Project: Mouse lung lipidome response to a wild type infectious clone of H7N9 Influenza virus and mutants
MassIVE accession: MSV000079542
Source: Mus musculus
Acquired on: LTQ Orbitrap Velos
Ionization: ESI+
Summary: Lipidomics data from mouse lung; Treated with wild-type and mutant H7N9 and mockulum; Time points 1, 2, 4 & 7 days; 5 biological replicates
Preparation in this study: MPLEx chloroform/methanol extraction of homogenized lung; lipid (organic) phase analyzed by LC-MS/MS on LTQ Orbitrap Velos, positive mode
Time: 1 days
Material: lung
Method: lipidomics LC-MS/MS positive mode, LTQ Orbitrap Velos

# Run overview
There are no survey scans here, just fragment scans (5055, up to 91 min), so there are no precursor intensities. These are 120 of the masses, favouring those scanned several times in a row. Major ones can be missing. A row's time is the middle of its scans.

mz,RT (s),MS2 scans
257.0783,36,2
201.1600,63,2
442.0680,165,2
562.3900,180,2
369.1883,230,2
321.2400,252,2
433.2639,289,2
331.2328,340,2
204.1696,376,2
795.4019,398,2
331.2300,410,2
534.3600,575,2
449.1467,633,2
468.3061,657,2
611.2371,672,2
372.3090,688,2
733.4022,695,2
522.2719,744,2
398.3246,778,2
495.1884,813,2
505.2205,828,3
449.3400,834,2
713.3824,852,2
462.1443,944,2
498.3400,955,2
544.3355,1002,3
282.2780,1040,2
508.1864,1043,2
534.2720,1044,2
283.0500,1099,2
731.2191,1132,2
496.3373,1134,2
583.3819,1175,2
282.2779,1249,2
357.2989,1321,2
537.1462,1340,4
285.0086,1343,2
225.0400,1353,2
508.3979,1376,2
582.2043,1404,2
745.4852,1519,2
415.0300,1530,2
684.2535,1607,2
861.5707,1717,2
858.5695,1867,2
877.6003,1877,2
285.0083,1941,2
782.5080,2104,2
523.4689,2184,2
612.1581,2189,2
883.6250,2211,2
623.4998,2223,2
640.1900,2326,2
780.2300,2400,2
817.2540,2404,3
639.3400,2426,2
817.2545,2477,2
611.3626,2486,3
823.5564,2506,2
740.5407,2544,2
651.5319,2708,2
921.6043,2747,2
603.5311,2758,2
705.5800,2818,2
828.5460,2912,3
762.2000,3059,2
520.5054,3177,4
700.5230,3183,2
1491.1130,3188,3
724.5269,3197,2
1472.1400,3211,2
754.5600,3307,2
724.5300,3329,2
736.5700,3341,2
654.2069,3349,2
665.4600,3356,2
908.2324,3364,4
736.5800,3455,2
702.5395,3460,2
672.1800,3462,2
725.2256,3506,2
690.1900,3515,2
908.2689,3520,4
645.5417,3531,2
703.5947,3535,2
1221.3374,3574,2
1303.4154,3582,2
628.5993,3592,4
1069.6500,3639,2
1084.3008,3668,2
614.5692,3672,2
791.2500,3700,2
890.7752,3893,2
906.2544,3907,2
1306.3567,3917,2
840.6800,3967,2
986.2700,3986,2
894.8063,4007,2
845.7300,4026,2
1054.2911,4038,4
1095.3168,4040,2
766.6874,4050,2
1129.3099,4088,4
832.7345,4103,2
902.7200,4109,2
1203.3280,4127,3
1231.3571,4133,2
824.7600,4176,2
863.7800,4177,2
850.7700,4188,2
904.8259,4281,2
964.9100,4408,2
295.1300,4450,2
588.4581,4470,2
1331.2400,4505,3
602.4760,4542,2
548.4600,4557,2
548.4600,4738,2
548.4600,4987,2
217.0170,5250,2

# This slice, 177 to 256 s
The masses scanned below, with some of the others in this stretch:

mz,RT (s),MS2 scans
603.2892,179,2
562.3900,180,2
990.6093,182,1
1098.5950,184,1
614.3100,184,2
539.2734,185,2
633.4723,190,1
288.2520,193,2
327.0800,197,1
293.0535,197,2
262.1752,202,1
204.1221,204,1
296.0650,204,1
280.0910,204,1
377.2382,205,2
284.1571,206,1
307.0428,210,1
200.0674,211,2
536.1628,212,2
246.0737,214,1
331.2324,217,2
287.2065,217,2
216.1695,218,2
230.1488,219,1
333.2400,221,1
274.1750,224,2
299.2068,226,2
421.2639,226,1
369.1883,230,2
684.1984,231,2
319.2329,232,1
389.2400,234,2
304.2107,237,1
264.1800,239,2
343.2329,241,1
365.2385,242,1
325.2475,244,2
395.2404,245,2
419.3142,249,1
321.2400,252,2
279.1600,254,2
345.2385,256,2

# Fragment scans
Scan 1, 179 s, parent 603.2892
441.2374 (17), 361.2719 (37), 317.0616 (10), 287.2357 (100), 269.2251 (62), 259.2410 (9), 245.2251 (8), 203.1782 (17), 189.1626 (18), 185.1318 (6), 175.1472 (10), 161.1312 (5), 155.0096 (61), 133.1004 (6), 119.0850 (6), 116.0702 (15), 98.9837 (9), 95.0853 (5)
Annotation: Tentative composition C29H48O11P+. Confidence 0.69.
Peaks:
m/z 95.0853 C7H11+
m/z 98.9837 H4O4P+
m/z 119.0850 C9H11+
m/z 133.1004 C10H13+
m/z 155.0096 C3H8O5P+
m/z 161.1312 C12H17+
m/z 175.1472 C13H19+
m/z 185.1318 C14H17+
m/z 189.1626 C14H21+
m/z 203.1782 C15H23+
m/z 245.2251 C18H29+
m/z 259.2410 C19H31+
m/z 269.2251 C20H29+
m/z 287.2357 C20H31O+
m/z 317.0616 C9H18O10P+
m/z 361.2719 C23H37O3+
m/z 441.2374 C23H38O6P+ (C6H10O5 lost)

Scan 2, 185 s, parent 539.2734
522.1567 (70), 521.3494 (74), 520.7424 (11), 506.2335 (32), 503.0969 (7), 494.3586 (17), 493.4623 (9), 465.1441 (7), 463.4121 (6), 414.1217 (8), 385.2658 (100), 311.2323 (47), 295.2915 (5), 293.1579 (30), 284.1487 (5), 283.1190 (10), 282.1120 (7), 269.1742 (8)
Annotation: Tentatively the lipid LPG 22:6 (C28H45O9P, [M+H-H2O]+). Much of the strong signal is not assigned to this ion.

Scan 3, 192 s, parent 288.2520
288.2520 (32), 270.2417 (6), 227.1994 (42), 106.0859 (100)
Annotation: Likely Lauryl diethanolamide, CCCCCCCCCCCC(=O)N(CCO)CCO or a close isomer (C16H33NO3, [M+H]+). Confidence 0.83. Likely class: Fatty Acyls.
Peaks:
m/z 106.0859 C4H12NO2+ (C12H22O lost)
m/z 227.1994 C14H27O2+ (C2H7NO lost)
m/z 270.2417 C16H32NO2+ (H2O lost)
m/z 288.2520 C16H34NO3+ (precursor)
Chance of each structure for C16H33NO3 [M+H]+:
Lauryl diethanolamide, CCCCCCCCCCCC(=O)N(CCO)CCO: 43%
none of these: 57%

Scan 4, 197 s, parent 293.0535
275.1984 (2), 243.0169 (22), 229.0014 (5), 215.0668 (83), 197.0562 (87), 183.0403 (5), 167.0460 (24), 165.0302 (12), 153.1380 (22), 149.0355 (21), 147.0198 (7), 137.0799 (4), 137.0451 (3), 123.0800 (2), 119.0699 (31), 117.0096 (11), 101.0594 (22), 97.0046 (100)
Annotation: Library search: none. Tentative formulas, best first: C7H19O8P2+, score 0.57. If right, neutral C7H18O8P2, [M+H]+. Assuming C7H19O8P2+: assigned product ions: 243.0169 C6H13O6P2+, 229.0014 C5H11O6P2+, 197.0562 C6H14O5P+, 183.0403 C5H12O5P+, 167.0460 C5H12O4P+, 165.0302 C5H10O4P+, 149.0355 C5H10O3P+, 147.0198 C5H8O3P+, 137.0799 C5H13O4+, 119.0699 C5H11O3+, 101.0594 C5H9O2+, 97.0046 CH6O3P+.

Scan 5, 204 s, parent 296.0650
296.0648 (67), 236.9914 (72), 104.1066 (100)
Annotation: Tentatively Glycero-3-phosphocholine, C[N+](C)(C)CCOP(=O)([O-])OCC(O)CO (C8H20NO6P, [M+K]+). This scan alone may not settle the call. Confidence 0.63.
Peaks:
m/z 104.1066 C5H14NO+ (C3H6KO5P lost)
m/z 236.9914 C5H11KO6P+ (C3H9N lost)
m/z 296.0648 C8H20KNO6P+ (precursor)
Chance of each structure for C8H20NO6P [M+K]+:
Glycero-3-phosphocholine, C[N+](C)(C)CCOP(=O)([O-])OCC(O)CO: 63%
none of these: 37%

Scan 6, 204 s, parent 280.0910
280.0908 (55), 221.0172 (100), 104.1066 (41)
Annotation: Elutes with scan 5, and the two masses fit one molecule, C8H20NO6P, as [M+K]+ there and [M+Na]+ here. Tentatively Glycero-3-phosphocholine, C[N+](C)(C)CCOP(=O)([O-])OCC(O)CO (C8H20NO6P, [M+Na]+). Confidence 0.58. Likely class: Glycerophospholipids.
Peaks:
m/z 104.1066 C5H14NO+ (C3H6NaO5P lost)
m/z 221.0172 C5H11NaO6P+ (C3H9N lost)
m/z 280.0908 C8H20NNaO6P+ (precursor)
Chance of each structure for C8H20NO6P [M+Na]+:
Glycero-3-phosphocholine, C[N+](C)(C)CCOP(=O)([O-])OCC(O)CO: 58%
beta-glycerylphosphocholine, C[N+](C)(C)CCOP(=O)([O-])OC(CO)CO: 20%
none of these: 22%

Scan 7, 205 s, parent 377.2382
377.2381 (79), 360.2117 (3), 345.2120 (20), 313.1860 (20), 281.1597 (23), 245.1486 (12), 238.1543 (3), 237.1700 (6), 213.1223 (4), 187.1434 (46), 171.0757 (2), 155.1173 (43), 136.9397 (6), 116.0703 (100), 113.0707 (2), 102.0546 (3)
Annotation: Tentatively COC(=O)NCCCNCCCCN(CCCNC(=O)OC)C(=O)OC (C16H32N4O6, [M+H]+). Confidence 0.70.
Peaks:
m/z 116.0703 C5H10NO2+
m/z 155.1173 C8H15N2O+
m/z 187.1434 C9H19N2O2+ (C7H14N2O4 lost)
m/z 213.1223 C10H17N2O3+ (C6H16N2O3 lost)
m/z 237.1700 C11H25O5+ (C5H8N4O lost)
m/z 245.1486 C11H21N2O4+ (C5H12N2O2 lost)
m/z 281.1597 C13H21N4O3+
m/z 313.1860 C14H25N4O4+
m/z 345.2120 C15H29N4O5+ (CH4O lost)
m/z 377.2381 C16H33N4O6+ (precursor)
Chance of each structure for C16H32N4O6 [M+H]+:
COC(=O)NCCCNCCCCN(CCCNC(=O)OC)C(=O)OC: 70%
none of these: 30%

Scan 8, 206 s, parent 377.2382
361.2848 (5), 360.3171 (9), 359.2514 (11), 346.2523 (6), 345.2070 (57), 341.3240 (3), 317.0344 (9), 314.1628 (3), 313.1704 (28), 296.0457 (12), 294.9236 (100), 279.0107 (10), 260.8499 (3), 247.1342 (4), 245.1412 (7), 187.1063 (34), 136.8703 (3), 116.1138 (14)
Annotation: Tentative composition C16H33N4O6+. This scan alone may not settle the call. Much of the strong signal is not assigned to this ion.

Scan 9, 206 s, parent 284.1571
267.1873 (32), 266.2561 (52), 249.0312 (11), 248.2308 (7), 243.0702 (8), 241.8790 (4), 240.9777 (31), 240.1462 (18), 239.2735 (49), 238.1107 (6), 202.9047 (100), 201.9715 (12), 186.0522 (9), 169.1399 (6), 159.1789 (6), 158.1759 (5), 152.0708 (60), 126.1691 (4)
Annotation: Tentative composition C11H23N3NaO4+. This ion alone may not settle the call. Much of the strong signal is not assigned to this ion.

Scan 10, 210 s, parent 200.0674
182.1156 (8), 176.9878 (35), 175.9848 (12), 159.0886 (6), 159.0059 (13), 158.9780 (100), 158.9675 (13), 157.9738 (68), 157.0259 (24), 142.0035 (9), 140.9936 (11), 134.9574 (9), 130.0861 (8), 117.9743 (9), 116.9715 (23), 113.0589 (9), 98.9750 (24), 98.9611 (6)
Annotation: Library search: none. No formula scored well. Precursor loses C3H9N to 140.9936.

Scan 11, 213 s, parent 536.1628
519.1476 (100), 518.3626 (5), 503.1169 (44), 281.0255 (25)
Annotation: Likely siloxane background ion. This scan alone may not settle the call. Confidence 0.93.

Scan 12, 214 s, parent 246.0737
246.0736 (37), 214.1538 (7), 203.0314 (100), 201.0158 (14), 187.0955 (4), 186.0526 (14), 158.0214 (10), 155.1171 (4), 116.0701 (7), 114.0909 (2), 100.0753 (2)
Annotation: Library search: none. No formula scored well. Precursor loses C2H7N to 201.0158, C2H4O2 to 186.0526. Low-mass fragments fit 116.0701 C5H10NO2+.

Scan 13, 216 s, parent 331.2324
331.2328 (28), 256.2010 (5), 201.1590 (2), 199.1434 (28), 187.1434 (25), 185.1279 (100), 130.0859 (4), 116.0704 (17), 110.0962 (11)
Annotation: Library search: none. Tentative formulas, best first: C15H31N4O4+, score 0.86. If right, neutral C15H30N4O4, [M+H]+. Assuming C15H31N4O4+: fragments: 256.2010 C13H26N3O2+, 199.1434 C10H19N2O2+, 187.1434 C9H19N2O2+, 185.1279 C9H17N2O2+, 130.0859 C6H12NO2+, 116.0704 C5H10NO2+, 110.0962 C7H12N+.

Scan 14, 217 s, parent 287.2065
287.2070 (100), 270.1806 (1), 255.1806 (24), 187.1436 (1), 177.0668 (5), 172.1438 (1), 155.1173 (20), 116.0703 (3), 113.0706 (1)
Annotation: Best formula C13H26N4O3 as [M+H]+; not identified further.
Peaks:
m/z 113.0706 C5H9N2O+ (C8H18N2O2 lost)
m/z 116.0703 C5H10NO2+ (C8H17N3O lost)
m/z 155.1173 C8H15N2O+ (C5H12N2O2 lost)
m/z 172.1438 C8H18N3O+ (C5H9NO2 lost)
m/z 255.1806 C12H23N4O2+ (CH4O lost)
m/z 270.1806 C13H24N3O3+ (NH3 lost)
m/z 287.2070 C13H27N4O3+ (precursor)

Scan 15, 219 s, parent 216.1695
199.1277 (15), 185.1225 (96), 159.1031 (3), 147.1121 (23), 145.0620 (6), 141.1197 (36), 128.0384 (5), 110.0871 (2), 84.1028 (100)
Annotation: Ion formula C10H22N3O2+; adduct and structure open. This scan alone may not settle the call. Much of the strong signal is not assigned to this ion.

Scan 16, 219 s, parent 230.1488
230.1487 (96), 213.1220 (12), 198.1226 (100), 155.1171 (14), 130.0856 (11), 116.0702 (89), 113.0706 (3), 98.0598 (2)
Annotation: Ion formula C10H20N3O3+; adduct and structure open. Confidence 0.98.
Peaks:
m/z 116.0702 C5H10NO2+ (C5H10N2O lost)
m/z 130.0856 C6H12NO2+ (C4H8N2O lost)
m/z 155.1171 C8H15N2O+ (C2H5NO2 lost)
m/z 198.1226 C9H16N3O2+ (CH4O lost)
m/z 213.1220 C10H17N2O3+ (NH3 lost)
m/z 230.1487 C10H20N3O3+ (precursor)

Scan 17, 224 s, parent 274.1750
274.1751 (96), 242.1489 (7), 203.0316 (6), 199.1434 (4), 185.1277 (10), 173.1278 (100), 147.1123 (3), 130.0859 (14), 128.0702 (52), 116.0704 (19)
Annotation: Tentative composition C12H24N3O4+. Confidence 0.80.
Peaks:
m/z 116.0704 C5H10NO2+ (C7H14N2O2 lost)
m/z 128.0702 C6H10NO2+ (C6H14N2O2 lost)
m/z 130.0859 C6H12NO2+ (C6H12N2O2 lost)
m/z 173.1278 C8H17N2O2+ (C4H7NO2 lost)
m/z 185.1277 C9H17N2O2+ (C3H7NO2 lost)
m/z 242.1489 C11H20N3O3+ (CH4O lost)
m/z 274.1751 C12H24N3O4+ (precursor)

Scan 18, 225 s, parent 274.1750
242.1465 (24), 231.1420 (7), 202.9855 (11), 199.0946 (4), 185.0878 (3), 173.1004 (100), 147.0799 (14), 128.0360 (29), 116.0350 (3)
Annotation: Tentative composition C12H24N3O4+. This scan alone may not settle the call. Much of the strong signal is not assigned to this ion.

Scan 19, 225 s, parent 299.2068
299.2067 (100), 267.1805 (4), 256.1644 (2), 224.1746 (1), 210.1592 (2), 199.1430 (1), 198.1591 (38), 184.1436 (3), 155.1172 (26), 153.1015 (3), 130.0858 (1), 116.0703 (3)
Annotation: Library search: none. Tentative formulas, best first: C14H27N4O3+, score 0.74. If right, neutral C14H26N4O3, [M+H]+. Assuming C14H27N4O3+: peaks explained: 267.1805 C13H23N4O2+, 256.1644 C12H22N3O3+, 210.1592 C11H20N3O+, 198.1591 C10H20N3O+, 184.1436 C9H18N3O+, 155.1172 C8H15N2O+, 153.1015 C8H13N2O+, 116.0703 C5H10NO2+. Precursor loses CH4O to 267.1805.

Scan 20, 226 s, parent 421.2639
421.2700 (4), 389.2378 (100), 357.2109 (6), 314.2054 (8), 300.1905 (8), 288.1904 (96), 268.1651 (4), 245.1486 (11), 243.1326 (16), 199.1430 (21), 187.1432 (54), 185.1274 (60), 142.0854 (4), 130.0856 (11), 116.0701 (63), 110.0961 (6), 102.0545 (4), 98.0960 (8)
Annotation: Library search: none. Tentative formulas, best first: C18H37N4O7+, score 0.19. Precursor loses CH4O to 389.2378. Low-mass fragments fit 116.0701 C5H10NO2+, 110.0961 C7H12N+, 98.0960 C6H12N+.

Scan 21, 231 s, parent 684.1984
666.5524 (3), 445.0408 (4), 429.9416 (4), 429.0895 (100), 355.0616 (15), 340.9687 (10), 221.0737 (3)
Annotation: Likely siloxane background ion. This scan alone may not settle the call. Confidence 0.93.

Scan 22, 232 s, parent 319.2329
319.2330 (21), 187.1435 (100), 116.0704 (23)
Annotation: Ion C14H31N4O4+, likely [M+H]+ of C14H30N4O4; structure open. Confidence 0.86.
Peaks:
m/z 116.0704 C5H10NO2+
m/z 187.1435 C9H19N2O2+ (C5H12N2O2 lost)
m/z 319.2330 C14H31N4O4+ (precursor)
Chance of each structure for C14H30N4O4 [M+H]+:
COC(=O)NCCCNCCCCNCCCNC(=O)OC (in silico): 20%
none of these: 80%

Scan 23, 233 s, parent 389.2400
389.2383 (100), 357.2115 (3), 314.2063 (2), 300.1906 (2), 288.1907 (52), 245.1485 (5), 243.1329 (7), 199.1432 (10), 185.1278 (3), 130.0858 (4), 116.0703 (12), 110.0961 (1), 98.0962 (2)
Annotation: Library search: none. No formula scored well. Low-mass fragments fit 130.0858 C6H12NO2+, 116.0703 C5H10NO2+.

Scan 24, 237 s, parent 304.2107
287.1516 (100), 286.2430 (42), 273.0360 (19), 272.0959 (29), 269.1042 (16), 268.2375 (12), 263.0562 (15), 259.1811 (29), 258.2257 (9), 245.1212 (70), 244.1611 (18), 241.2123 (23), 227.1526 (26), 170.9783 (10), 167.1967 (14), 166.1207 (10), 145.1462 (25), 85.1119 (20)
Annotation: Ion formula C15H30NO5+; adduct and structure open. This scan alone may not settle the call. Much of the strong signal is not assigned to this ion.

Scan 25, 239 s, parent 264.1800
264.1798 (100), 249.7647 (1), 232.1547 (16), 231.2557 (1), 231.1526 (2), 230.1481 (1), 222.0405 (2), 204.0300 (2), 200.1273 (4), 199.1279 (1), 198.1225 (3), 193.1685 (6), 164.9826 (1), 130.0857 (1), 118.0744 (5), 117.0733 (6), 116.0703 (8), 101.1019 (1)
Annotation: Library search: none. No formula scored well. Precursor loses CH4O to 232.1547. Low-mass fragments fit 116.0703 C5H10NO2+.

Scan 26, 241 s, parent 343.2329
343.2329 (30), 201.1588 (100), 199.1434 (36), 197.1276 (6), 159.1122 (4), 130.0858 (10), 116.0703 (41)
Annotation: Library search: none. Tentative formulas, best first: C16H31N4O4+, score 0.15. Low-mass fragments fit 130.0858 C6H12NO2+, 116.0703 C5H10NO2+.

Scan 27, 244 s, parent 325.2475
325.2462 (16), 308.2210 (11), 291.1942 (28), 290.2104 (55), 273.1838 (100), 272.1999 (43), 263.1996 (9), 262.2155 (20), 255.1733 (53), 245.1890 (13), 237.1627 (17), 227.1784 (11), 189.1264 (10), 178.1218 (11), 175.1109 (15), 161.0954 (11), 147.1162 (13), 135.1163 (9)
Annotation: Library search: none. Tentative formulas, best first: C18H33N2O3+, score 0.33. Precursor loses NH3 to 308.2210, H2O + NH3 to 290.2104. Low-mass fragments fit 147.1162 C11H15+, 135.1163 C10H15+.

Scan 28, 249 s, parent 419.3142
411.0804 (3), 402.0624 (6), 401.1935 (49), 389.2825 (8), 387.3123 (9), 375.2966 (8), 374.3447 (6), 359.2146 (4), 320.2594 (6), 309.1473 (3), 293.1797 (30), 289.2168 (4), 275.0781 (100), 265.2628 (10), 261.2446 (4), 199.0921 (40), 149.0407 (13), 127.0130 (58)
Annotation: Tentative composition C26H43O4+. This scan alone may not settle the call. Much of the strong signal is not assigned to this ion.

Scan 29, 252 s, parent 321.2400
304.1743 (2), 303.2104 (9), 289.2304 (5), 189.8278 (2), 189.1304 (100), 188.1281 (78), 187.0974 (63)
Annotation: Tentative composition C20H33O3+. This scan alone may not settle the call. Much of the strong signal is not assigned to this ion.

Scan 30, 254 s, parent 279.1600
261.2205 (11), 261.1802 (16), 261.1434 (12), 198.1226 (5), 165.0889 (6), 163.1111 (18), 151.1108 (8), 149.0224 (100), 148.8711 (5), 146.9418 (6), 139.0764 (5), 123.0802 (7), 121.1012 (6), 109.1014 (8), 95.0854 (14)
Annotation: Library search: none. Tentative formulas, best first: C13H27O4S+, score 0.09. Low-mass fragments fit 123.0802 C8H11O+, 121.1012 C9H13+, 109.1014 C8H13+, 95.0854 C7H11+.

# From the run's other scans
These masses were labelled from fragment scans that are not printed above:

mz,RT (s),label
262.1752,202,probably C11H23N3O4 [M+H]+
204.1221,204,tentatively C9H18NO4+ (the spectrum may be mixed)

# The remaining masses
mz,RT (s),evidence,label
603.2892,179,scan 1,tentatively C29H48O11P+
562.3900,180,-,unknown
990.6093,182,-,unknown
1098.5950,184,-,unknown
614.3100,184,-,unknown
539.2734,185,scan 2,"tentatively LPG 22:6, C28H45O9P [M+H-H2O]+ (the spectrum may be mixed)"
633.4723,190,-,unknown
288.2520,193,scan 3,"likely Lauryl diethanolamide or an isomer, C16H33NO3 [M+H]+, usually a lab contaminant"
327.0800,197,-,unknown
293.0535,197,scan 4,unknown
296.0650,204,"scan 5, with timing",probably [M+K]+ of the molecule that gives 280.0910 (tentatively Glycero-3-phosphocholine)
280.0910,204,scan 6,"tentatively Glycero-3-phosphocholine, C8H20NO6P [M+Na]+"
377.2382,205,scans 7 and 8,"tentatively COC(=O)NCCCNCCCCN(CCCNC(=O)OC)C(=O)OC, C16H32N4O6 [M+H]+"
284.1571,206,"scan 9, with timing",probably [M+Na]+ of the molecule that gives 262.1752 (C11H23N3O4)
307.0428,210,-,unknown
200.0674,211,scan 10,unknown
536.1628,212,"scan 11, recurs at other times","probably a siloxane background ion (perhaps background, or a peak's tail)"
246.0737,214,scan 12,unknown
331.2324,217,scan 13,unknown
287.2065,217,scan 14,probably C13H26N4O3 [M+H]+
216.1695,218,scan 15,probably C10H22N3O2+ (the spectrum may be mixed)
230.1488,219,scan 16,C10H20N3O3+
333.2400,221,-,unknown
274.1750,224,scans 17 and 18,tentatively C12H24N3O4+
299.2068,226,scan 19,unknown
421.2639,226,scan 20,unknown
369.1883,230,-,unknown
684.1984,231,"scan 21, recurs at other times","probably a siloxane background ion (perhaps background, or a peak's tail)"
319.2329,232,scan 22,probably C14H30N4O4 [M+H]+
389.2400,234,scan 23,unknown
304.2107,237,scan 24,probably C15H30NO5+ (the spectrum may be mixed)
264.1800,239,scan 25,unknown
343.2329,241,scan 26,unknown
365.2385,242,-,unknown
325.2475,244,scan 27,unknown
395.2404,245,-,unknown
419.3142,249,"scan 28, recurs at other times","tentatively C26H43O4+ (the spectrum may be mixed) (perhaps background, or a peak's tail)"
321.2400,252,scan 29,tentatively C20H33O3+ (the spectrum may be mixed)
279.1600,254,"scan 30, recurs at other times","unknown (perhaps background, or a peak's tail)"
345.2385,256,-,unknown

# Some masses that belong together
- At 202 s, 2 masses probably come from one molecule, C11H23N3O4: 262.1752 [M+H]+ and 284.1571 [M+Na]+.
- At 204 s, 2 masses probably come from one molecule, tentatively Glycero-3-phosphocholine (C8H20NO6P): 280.0910 [M+Na]+ and 296.0650 [M+K]+.